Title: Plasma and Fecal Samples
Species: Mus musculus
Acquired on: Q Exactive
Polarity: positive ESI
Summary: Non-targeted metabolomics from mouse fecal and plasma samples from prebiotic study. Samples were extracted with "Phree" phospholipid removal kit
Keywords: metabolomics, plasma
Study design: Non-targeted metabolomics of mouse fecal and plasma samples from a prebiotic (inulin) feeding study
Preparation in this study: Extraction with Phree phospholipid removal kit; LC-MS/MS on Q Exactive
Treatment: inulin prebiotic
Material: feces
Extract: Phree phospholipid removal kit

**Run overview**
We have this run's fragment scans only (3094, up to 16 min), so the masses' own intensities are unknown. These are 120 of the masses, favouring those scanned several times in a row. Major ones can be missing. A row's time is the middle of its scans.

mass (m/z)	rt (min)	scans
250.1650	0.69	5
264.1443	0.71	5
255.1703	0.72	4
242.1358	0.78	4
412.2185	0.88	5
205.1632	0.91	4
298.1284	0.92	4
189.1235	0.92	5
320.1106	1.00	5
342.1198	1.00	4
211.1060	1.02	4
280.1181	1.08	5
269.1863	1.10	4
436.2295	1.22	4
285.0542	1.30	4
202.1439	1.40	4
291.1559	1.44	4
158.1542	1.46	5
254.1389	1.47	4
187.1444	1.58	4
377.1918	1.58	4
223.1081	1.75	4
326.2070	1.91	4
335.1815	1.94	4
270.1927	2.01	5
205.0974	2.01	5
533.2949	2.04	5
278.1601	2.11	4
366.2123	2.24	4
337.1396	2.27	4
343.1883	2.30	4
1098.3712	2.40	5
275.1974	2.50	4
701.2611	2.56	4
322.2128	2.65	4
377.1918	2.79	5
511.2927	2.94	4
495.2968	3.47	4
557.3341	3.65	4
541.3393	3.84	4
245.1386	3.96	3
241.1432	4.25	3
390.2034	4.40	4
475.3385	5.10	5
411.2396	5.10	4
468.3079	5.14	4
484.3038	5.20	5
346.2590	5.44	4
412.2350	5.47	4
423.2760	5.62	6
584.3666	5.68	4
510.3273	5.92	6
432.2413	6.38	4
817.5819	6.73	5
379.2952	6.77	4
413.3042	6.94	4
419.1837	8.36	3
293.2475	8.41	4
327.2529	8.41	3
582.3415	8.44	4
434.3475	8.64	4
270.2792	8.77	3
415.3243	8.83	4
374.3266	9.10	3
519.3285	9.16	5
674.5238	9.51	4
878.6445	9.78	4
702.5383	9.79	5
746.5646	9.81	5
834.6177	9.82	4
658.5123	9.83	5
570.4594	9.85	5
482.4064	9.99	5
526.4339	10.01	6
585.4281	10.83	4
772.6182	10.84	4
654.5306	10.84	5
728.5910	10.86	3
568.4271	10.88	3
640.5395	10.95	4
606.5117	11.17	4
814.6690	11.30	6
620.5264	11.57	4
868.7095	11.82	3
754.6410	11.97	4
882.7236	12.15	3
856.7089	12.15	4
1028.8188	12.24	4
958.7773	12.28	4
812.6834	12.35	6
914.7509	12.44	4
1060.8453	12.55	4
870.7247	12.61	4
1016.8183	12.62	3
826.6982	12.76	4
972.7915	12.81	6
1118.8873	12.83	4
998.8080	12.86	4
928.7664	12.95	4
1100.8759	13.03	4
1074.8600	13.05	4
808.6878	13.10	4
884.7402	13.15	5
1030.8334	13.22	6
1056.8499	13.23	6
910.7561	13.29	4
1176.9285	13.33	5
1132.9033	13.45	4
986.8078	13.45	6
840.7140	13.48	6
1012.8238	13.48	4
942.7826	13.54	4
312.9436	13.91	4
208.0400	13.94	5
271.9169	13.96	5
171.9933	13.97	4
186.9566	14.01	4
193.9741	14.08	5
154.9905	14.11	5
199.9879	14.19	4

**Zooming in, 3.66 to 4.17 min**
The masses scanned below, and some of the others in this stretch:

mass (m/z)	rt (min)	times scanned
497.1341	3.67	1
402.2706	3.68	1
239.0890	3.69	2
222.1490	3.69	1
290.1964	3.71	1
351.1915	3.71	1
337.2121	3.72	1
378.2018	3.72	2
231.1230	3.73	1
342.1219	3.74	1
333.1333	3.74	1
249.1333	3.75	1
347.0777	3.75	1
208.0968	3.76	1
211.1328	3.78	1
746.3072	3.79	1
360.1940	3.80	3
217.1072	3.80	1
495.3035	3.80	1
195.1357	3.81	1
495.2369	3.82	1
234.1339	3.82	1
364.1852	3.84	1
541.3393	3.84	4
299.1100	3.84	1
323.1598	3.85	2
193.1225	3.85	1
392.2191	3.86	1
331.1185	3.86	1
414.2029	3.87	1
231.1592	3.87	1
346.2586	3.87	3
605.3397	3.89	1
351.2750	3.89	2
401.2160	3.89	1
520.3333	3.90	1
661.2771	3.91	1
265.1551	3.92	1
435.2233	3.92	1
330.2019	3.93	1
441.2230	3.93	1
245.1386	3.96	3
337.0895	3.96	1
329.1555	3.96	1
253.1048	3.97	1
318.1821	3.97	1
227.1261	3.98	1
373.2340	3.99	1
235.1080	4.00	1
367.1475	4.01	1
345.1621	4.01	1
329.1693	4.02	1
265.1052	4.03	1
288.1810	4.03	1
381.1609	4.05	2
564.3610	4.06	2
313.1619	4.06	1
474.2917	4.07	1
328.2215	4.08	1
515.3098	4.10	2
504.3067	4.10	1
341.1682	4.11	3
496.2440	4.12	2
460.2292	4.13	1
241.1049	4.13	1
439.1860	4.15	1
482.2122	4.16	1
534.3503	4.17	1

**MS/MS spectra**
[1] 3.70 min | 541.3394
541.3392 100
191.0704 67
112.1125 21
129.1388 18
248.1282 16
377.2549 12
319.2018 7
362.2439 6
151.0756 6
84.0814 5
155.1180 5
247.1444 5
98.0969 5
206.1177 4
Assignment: Likely formula C30H44N4O5 ([M+H]+, ion C30H45N4O5+).
Peaks: 84.0814: C5H10N+ | 98.0969: C6H12N+ | 112.1125: C7H14N+ | 129.1388: C7H17N2+ | 151.0756: C9H11O2+ | 155.1180: C8H15N2O+ | 191.0704: C11H11O3+ | 206.1177: C12H16NO2+ | 247.1444: C14H19N2O2+ | 248.1282: C14H18NO3+ | 319.2018: C18H27N2O3+ | 362.2439: C20H32N3O3+ | 377.2549: C20H33N4O3+ | 541.3392: C30H45N4O5+ (precursor)

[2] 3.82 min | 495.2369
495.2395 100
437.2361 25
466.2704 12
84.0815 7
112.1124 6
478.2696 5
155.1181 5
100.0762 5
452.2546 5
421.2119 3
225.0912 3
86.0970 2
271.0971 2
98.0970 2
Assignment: By mass alone: 155.1181 C8H15N2O+, 112.1124 C7H14N+, 100.0762 C5H10NO+, 98.0970 C6H12N+, 86.0970 C5H12N+, 84.0815 C5H10N+. No confident formula. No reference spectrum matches.

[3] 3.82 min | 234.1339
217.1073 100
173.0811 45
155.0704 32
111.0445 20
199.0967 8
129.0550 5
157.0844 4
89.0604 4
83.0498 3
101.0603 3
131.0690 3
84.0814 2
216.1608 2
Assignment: Ion formula C10H20NO5+; adduct and structure open.
Peaks: 111.0445: C6H7O2+ | 129.0550: C6H9O3+ | 155.0704: C8H11O3+ | 173.0811: C8H13O4+ (loss of C2H7NO) | 199.0967: C10H15O4+ (loss of H2O + NH3) | 217.1073: C10H17O5+ (loss of NH3)

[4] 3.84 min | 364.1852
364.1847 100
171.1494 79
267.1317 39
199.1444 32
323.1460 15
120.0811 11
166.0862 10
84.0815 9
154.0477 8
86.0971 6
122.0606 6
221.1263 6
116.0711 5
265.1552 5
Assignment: Likely formula C16H27N3O5 ([M+Na]+, ion C16H27N3NaO5+). This ion alone may not settle the call.
Peaks: 84.0815: C5H10N+ | 86.0971: C5H12N+ | 116.0711: C5H10NO2+ | 120.0811: C8H10N+ | 122.0606: C7H8NO+ | 154.0477: C5H9NNaO3+ | 166.0862: C9H12NO2+ | 171.1494: C9H19N2O+ | 199.1444: C10H19N2O2+ | 221.1263: C10H18N2NaO2+ | 265.1552: C14H21N2O3+ (loss of C2H6NNaO2) | 267.1317: C11H20N2NaO4+ (loss of C5H7NO) | 323.1460: C13H22N3NaO5+• | 364.1847: C16H27N3NaO5+ (precursor)

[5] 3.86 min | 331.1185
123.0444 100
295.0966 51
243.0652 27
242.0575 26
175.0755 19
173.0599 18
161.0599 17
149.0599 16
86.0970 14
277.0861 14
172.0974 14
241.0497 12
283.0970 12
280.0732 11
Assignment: Precursor loses 3 H2O to 277.0861. By mass alone: 172.0974 C8H14NO3+, 123.0444 C7H7O2+, 86.0970 C5H12N+. Formula candidates: C10H25N2O6P2+ 0.24. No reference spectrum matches.

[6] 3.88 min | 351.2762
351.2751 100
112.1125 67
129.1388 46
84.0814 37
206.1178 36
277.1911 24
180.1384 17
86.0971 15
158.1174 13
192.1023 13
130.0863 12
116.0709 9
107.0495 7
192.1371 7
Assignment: Likely formula C19H34N4O2 ([M+H]+, ion C19H35N4O2+).
Peaks: 84.0814: C5H10N+ | 86.0971: C5H12N+ | 107.0495: C7H7O+ | 112.1125: C7H14N+ | 116.0709: C5H10NO2+ | 129.1388: C7H17N2+ | 130.0863: C6H12NO2+ | 158.1174: C8H16NO2+ | 180.1384: C11H18NO+ | 192.1023: C11H14NO2+ | 192.1371: C10H16N4+• | 206.1178: C12H16NO2+ | 277.1911: C16H25N2O2+ (loss of C3H10N2) | 351.2751: C19H35N4O2+ (precursor)
Structure candidates for C19H34N4O2 [M+H]+, most likely first: NCCCNCCCCNCCCNC(=O)CCc1ccc(O)cc1 (0.45) | NCCCNCCCCNCCCNC(=O)CCc1ccccc1O (0.06) | NCCCNCCCCNCCCNC(=O)CCc1cccc(O)c1 (0.05) | something else (0.44)

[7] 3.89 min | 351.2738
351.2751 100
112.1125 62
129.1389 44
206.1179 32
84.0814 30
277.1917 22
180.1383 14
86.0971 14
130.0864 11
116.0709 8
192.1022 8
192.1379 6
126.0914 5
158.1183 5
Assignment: Likely formula C19H34N4O2 ([M+H]+, ion C19H35N4O2+).
Peaks: 84.0814: C5H10N+ | 86.0971: C5H12N+ | 112.1125: C7H14N+ | 116.0709: C5H10NO2+ | 126.0914: C7H12NO+ | 129.1389: C7H17N2+ | 130.0864: C6H12NO2+ | 158.1183: C8H16NO2+ | 180.1383: C11H18NO+ | 192.1022: C11H14NO2+ | 192.1379: C12H18NO+ | 206.1179: C12H16NO2+ | 277.1917: C16H25N2O2+ (loss of C3H10N2) | 351.2751: C19H35N4O2+ (precursor)
Structure candidates for C19H34N4O2 [M+H]+, most likely first: NCCCNCCCCNCCCNC(=O)CCc1ccc(O)cc1 (0.45) | NCCCNCCCCNCCCNC(=O)CCc1ccccc1O (0.06) | NCCCNCCCCNCCCNC(=O)CCc1cccc(O)c1 (0.05) | something else (0.44)

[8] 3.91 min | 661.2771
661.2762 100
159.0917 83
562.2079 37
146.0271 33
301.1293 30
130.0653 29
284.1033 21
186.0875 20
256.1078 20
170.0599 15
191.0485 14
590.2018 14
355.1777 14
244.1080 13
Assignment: By mass alone: 159.0917 C10H11N2+, 130.0653 C9H8N+. No confident formula. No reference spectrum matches.

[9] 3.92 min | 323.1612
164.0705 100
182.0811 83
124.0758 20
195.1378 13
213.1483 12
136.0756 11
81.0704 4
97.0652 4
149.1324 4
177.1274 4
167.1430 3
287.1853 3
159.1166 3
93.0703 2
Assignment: Best ion formula, uncertain: C16H23N2O5+. This scan alone may not settle the call.
Peaks: 81.0704: C6H9+ | 124.0758: C7H10NO+ | 136.0756: C8H10NO+ | 164.0705: C9H10NO2+ | 182.0811: C9H12NO3+ | 195.1378: C12H19O2+ | 213.1483: C12H21O3+

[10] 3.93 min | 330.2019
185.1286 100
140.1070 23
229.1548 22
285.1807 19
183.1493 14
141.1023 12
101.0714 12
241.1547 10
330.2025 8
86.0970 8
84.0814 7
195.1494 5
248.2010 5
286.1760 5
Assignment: Best ion formula, uncertain: C15H28N3O5+.
Peaks: 84.0814: C5H10N+ | 86.0970: C5H12N+ | 101.0714: C4H9N2O+ | 140.1070: C8H14NO+ | 141.1023: C7H13N2O+ | 183.1493: C10H19N2O+ | 185.1286: C9H17N2O2+ | 195.1494: C11H19N2O+ | 229.1548: C11H21N2O3+ | 241.1547: C12H21N2O3+ (loss of C3H7NO2) | 285.1807: C14H25N2O4+ (loss of CH3NO) | 286.1760: C13H24N3O4+ (loss of C2H4O) | 330.2025: C15H28N3O5+ (precursor)

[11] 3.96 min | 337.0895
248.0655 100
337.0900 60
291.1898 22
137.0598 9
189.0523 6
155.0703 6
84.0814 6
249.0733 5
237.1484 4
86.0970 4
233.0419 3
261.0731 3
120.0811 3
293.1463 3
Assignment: Likely formula C14H18O8 ([M+Na]+, ion C14H18NaO8+).
Peaks: 137.0598: C8H9O2+ | 155.0703: C8H11O3+ | 189.0523: C9H10NaO3+ | 248.0655: C11H13NaO5+• | 249.0733: C11H14NaO5+ (loss of C3H4O3) | 337.0900: C14H18NaO8+ (precursor)

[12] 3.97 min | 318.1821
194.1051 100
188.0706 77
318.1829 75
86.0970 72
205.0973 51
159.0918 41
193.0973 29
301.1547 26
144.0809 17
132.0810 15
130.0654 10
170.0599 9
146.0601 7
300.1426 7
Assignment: Best ion formula, uncertain: C17H24N3O3+.
Peaks: 86.0970: C5H12N+ | 130.0654: C9H8N+ | 132.0810: C9H10N+ | 144.0809: C10H10N+ | 146.0601: C9H8NO+ | 159.0918: C10H11N2+ | 170.0599: C11H8NO+ | 188.0706: C11H10NO2+ | 193.0973: C10H13N2O2+ | 194.1051: C10H14N2O2+• | 205.0973: C11H13N2O2+ | 301.1547: C17H21N2O3+ (loss of NH3) | 318.1829: C17H24N3O3+ (precursor)

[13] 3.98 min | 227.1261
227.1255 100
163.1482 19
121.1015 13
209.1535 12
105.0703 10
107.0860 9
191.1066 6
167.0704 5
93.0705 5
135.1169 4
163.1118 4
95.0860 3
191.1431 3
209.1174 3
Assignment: Best ion formula, uncertain: C10H20NaO4+. This spectrum alone may not be enough to confirm it.
Peaks: 93.0705: C7H9+ | 95.0860: C7H11+ | 105.0703: C8H9+ | 107.0860: C8H11+ | 121.1015: C9H13+ | 135.1169: C10H15+ | 227.1255: C10H20NaO4+ (precursor)

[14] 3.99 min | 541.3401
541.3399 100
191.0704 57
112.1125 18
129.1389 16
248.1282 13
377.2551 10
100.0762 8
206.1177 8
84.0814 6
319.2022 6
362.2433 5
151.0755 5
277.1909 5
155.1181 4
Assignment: Likely formula C30H44N4O5 ([M+H]+, ion C30H45N4O5+).
Peaks: 84.0814: C5H10N+ | 100.0762: C5H10NO+ | 112.1125: C7H14N+ | 129.1389: C7H17N2+ | 151.0755: C9H11O2+ | 155.1181: C8H15N2O+ | 191.0704: C11H11O3+ | 206.1177: C12H16NO2+ | 248.1282: C14H18NO3+ | 277.1909: C16H25N2O2+ | 319.2022: C18H27N2O3+ | 362.2433: C20H32N3O3+ | 377.2551: C20H33N4O3+ | 541.3399: C30H45N4O5+ (precursor)

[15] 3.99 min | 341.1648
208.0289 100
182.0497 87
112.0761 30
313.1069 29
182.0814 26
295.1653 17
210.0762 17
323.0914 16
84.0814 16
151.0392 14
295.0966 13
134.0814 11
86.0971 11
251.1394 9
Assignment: By mass alone: 134.0814 C5H12NO3+, 112.0761 C6H10NO+, 86.0971 C5H12N+, 84.0814 C5H10N+. No confident formula. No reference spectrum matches.

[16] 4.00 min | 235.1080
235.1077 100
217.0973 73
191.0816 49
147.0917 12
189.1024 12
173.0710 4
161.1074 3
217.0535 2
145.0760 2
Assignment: Ion formula C12H15N2O3+; adduct and structure open.
Peaks: 147.0917: C9H11N2+ (loss of C3H4O3) | 161.1074: C10H13N2+ (loss of C2H2O3) | 173.0710: C10H9N2O+ (loss of C2H6O2) | 189.1024: C11H13N2O+ (loss of CH2O2) | 191.0816: C10H11N2O2+ (loss of C2H4O) | 217.0973: C12H13N2O2+ (loss of H2O) | 235.1077: C12H15N2O3+ (precursor)

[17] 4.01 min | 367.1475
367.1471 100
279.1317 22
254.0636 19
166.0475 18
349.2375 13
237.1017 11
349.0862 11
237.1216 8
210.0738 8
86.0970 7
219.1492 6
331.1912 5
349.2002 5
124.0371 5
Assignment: By mass alone: 86.0970 C5H12N+. No confident formula. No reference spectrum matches.

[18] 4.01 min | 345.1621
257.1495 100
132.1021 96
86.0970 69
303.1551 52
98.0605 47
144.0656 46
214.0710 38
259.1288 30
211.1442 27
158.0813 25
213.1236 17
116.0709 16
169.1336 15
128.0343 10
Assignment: By mass alone: 158.0813 C7H12NO3+, 144.0656 C6H10NO3+, 132.1021 C6H14NO2+, 128.0343 C5H6NO3+, 116.0709 C5H10NO2+, 98.0605 C5H8NO+, 86.0970 C5H12N+. No confident formula. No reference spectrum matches.

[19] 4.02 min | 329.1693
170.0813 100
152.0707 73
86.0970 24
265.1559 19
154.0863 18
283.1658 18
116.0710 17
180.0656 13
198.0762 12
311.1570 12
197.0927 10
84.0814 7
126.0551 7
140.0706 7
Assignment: Likely formula C15H24N2O6 ([M+H]+, ion C15H25N2O6+). Likely class: Carboxylic acids and derivatives.
Peaks: 84.0814: C5H10N+ | 86.0970: C5H12N+ | 116.0710: C5H10NO2+ | 126.0551: C6H8NO2+ | 140.0706: C7H10NO2+ | 152.0707: C8H10NO2+ | 154.0863: C8H12NO2+ | 170.0813: C8H12NO3+ | 180.0656: C9H10NO3+ | 197.0927: C9H13N2O3+ | 198.0762: C9H12NO4+ | 265.1559: C14H21N2O3+ (loss of CH2O2 + H2O) | 283.1658: C14H23N2O4+ (loss of CH2O2)

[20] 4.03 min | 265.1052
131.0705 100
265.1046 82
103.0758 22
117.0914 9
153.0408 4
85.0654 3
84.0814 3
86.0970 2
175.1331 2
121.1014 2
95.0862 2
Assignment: By mass alone: 131.0705 C6H11O3+, 117.0914 C6H13O2+, 103.0758 C5H11O2+. No confident formula. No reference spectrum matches.

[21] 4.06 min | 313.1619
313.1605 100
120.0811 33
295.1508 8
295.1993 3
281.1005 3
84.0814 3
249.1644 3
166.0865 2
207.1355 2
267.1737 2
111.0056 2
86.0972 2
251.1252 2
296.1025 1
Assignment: Precursor loses H2O to 295.1508. By mass alone: 120.0811 C8H10N+, 86.0972 C5H12N+, 84.0814 C5H10N+. No confident formula. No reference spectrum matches.

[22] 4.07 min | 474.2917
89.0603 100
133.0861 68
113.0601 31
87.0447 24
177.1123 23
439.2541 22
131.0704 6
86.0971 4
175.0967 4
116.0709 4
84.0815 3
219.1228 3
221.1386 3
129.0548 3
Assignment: Likely formula C20H40O11 ([M+NH4]+, ion C20H44NO11+).
Peaks: 87.0447: C4H7O2+ | 89.0603: C4H9O2+ | 113.0601: C6H9O2+ | 131.0704: C6H11O3+ | 133.0861: C6H13O3+ | 177.1123: C8H17O4+ | 439.2541: C20H39O10+ (loss of H2O + NH3)
Structure candidates for C20H40O11 [M+NH4]+, most likely first: O=C(O)CCCOCCOCCOCCOCCOCCOCCOCCOCCO (in silico) (0.07) | COC(=O)CCOCCOCCOCCOCCOCCOCCOCCOCCO (0.06) | something else (0.87)

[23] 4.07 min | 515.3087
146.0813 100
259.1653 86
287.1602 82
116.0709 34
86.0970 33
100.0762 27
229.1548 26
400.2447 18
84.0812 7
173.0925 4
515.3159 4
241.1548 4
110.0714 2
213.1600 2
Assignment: By mass alone: 146.0813 C6H12NO3+, 116.0709 C5H10NO2+, 100.0762 C5H10NO+, 86.0970 C5H12N+, 84.0812 C5H10N+. No confident formula. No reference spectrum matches.

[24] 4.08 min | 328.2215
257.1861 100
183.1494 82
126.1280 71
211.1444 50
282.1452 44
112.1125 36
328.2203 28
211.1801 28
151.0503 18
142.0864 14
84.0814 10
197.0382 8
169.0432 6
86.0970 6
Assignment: By mass alone: 142.0864 C7H12NO2+, 126.1280 C8H16N+, 112.1125 C7H14N+, 86.0970 C5H12N+, 84.0814 C5H10N+. No confident formula. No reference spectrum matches.

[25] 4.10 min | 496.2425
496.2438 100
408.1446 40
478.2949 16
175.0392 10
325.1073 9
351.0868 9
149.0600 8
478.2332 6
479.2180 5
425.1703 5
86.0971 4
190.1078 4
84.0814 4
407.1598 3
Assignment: Likely formula C27H33N3O6 ([M+H]+, ion C27H34N3O6+).
Peaks: 84.0814: C5H10N+ | 86.0971: C5H12N+ | 149.0600: C9H9O2+ | 175.0392: C10H7O3+ | 190.1078: C8H16NO4+ | 325.1073: C19H17O5+ | 351.0868: C20H15O6+ | 407.1598: C23H23N2O5+ (loss of C4H11NO) | 408.1446: C23H22NO6+ (loss of C4H12N2) | 425.1703: C23H25N2O6+ (loss of C4H9N) | 478.2332: C27H32N3O5+ (loss of H2O) | 479.2180: C27H31N2O6+ (loss of NH3) | 496.2438: C27H34N3O6+ (precursor)
Structure candidates for C27H33N3O6 [M+H]+, most likely first: COc1ccc2cc1Oc1cc(cc(OC)c1O)C=CC(=O)NCCCCNCCCNC(=O)C=C2 (0.07) | COc1cc2ccc1Oc1cc(cc(OC)c1O)C=CC(=O)NCCCCNCCCNC(=O)C=C2 (in silico) (0.05) | COc1c2ccc(c1OC)Oc1cc(ccc1O)C=CC(=O)NCCCNCCCCNC(=O)C=C2 (0.04) | something else (0.84)

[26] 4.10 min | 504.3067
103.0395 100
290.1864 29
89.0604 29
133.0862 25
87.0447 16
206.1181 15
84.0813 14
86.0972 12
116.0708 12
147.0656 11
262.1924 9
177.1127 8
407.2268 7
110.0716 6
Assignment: By mass alone: 147.0656 C6H11O4+, 133.0862 C6H13O3+, 116.0708 C5H10NO2+, 110.0716 C5H8N3+, 103.0395 C4H7O3+, 89.0604 C4H9O2+, 87.0447 C4H7O2+, 86.0972 C5H12N+, 84.0813 C5H10N+. Formula candidates: C27H42N3O6+ 0.39; C23H48NNaO7P+ 0.09. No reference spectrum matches.

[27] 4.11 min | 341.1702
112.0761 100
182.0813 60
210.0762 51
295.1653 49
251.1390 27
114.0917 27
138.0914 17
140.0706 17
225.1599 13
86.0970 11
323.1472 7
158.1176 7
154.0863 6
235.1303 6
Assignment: Precursor loses CH2O2 to 295.1653, C8H13NO5 to 138.0914. Formula candidates: C16H25N2O6+ 0.88. Top candidate: [M+H]+ of C16H24N2O6. Assuming C16H25N2O6+: assigned product ions: 295.1653 C15H23N2O4+, 251.1390 C13H19N2O3+, 235.1303 C9H19N2O5+, 225.1599 C12H21N2O2+, 210.0762 C10H12NO4+, 182.0813 C9H12NO3+, 158.1176 C8H16NO2+, 154.0863 C8H12NO2+, 140.0706 C7H10NO2+, 138.0914 C8H12NO+, 114.0917 C6H12NO+, 112.0761 C6H10NO+, 86.0970 C5H12N+. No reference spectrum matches.

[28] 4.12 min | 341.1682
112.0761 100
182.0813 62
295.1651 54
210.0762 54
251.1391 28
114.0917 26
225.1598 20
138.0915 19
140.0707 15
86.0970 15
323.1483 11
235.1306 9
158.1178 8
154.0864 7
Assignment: By mass alone: 158.1178 C8H16NO2+, 154.0864 C8H12NO2+, 140.0707 C7H10NO2+, 138.0915 C8H12NO+, 114.0917 C6H12NO+, 112.0761 C6H10NO+, 86.0970 C5H12N+. No confident formula. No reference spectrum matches.

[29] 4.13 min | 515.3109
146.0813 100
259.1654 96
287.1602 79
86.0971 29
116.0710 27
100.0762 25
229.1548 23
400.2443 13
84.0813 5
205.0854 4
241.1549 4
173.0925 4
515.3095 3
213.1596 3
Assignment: Formula candidates: C29H43N2O6+ 0.54. Assuming C29H43N2O6+: fragment formulas: 287.1602 C13H23N2O5+, 259.1654 C12H23N2O4+, 229.1548 C11H21N2O3+, 205.0854 C12H13O3+, 146.0813 C6H12NO3+, 116.0710 C5H10NO2+, 100.0762 C5H10NO+, 86.0971 C5H12N+, 84.0813 C5H10N+. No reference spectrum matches.

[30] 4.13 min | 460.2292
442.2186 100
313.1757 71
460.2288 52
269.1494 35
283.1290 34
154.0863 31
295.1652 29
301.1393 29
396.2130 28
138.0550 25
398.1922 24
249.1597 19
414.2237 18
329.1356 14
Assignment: C20H34N3O9+ fits the precursor's mass; [M+H]+ of C20H33N3O9. Structure not assigned.
Peaks: 138.0550: C7H8NO2+ | 154.0863: C8H12NO2+ | 249.1597: C14H21N2O2+ | 269.1494: C13H21N2O4+ | 283.1290: C13H19N2O5+ | 295.1652: C15H23N2O4+ | 301.1393: C13H21N2O6+ | 313.1757: C15H25N2O5+ | 329.1356: C14H21N2O7+ | 396.2130: C19H30N3O6+ (loss of CH2O2 + H2O) | 398.1922: C18H28N3O7+ (loss of C2H6O2) | 414.2237: C19H32N3O7+ (loss of CH2O2) | 442.2186: C20H32N3O8+ (loss of H2O) | 460.2288: C20H34N3O9+ (precursor)

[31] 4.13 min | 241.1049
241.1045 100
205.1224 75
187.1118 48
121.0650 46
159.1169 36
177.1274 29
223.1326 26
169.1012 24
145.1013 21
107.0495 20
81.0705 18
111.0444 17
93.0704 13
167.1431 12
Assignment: Best ion formula, uncertain: C10H18NaO5+. This ion alone may not settle the call.

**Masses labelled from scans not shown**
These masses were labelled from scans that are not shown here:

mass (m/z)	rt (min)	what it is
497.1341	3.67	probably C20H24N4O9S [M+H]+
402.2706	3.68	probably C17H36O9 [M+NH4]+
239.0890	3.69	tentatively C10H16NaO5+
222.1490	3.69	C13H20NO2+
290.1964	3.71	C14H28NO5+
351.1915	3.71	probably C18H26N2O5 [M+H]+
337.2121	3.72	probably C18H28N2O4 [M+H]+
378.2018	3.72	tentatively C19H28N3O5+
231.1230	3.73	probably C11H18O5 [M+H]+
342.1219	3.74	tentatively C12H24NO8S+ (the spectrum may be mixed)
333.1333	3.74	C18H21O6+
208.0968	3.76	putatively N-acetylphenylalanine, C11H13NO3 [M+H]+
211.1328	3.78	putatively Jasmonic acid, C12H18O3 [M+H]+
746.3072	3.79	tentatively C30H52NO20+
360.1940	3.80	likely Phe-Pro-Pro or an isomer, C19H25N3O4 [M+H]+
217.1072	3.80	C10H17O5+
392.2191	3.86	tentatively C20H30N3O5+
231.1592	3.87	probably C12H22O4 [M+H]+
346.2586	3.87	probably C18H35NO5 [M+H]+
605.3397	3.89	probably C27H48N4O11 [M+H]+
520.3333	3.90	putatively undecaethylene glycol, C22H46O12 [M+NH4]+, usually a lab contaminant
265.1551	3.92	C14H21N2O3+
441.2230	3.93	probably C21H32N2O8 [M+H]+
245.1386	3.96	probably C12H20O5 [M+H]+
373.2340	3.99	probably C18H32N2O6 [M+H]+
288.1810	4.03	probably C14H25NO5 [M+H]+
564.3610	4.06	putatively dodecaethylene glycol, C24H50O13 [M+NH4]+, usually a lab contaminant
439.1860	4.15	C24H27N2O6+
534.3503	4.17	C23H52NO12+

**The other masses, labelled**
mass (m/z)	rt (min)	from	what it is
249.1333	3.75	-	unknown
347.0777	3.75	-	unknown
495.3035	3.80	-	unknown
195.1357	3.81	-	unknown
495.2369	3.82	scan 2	unknown
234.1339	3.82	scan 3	C10H20NO5+
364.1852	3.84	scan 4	probably C16H27N3O5 [M+Na]+
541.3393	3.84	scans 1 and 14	probably C30H44N4O5 [M+H]+
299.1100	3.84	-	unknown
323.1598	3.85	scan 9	tentatively C16H23N2O5+
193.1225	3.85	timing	probably [M+H-H2O]+ of the molecule that gives 211.1328 (putatively Jasmonic acid)
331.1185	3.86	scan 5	unknown
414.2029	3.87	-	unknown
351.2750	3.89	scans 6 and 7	probably C19H34N4O2 [M+H]+
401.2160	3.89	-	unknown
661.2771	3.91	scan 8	unknown
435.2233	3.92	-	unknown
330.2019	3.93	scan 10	tentatively C15H28N3O5+
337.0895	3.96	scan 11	probably C14H18O8 [M+Na]+
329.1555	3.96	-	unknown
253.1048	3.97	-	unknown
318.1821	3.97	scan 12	tentatively C17H24N3O3+
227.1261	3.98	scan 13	tentatively C10H20NaO4+
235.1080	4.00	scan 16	C12H15N2O3+
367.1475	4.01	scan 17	unknown
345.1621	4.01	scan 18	unknown
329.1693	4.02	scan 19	probably C15H24N2O6 [M+H]+
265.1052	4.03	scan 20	unknown
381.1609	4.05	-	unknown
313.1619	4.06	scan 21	unknown
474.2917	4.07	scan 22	probably C20H40O11 [M+NH4]+
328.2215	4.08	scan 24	unknown
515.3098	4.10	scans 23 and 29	unknown
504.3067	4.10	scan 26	unknown
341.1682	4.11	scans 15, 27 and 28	unknown
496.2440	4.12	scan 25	probably C27H33N3O6 [M+H]+
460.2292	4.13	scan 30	probably C20H33N3O9 [M+H]+
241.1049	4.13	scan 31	tentatively C10H18NaO5+
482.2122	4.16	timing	probably [M+Na]+ of the molecule that gives 460.2292 (C20H33N3O9)

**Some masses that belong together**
- At 3.78 min, 2 masses probably come from one molecule, putatively Jasmonic acid (C12H18O3): 211.1328 [M+H]+ and 193.1225 [M+H-H2O]+.
- At 4.13 min, 2 masses probably come from one molecule, C20H33N3O9: 460.2292 [M+H]+ and 482.2122 [M+Na]+.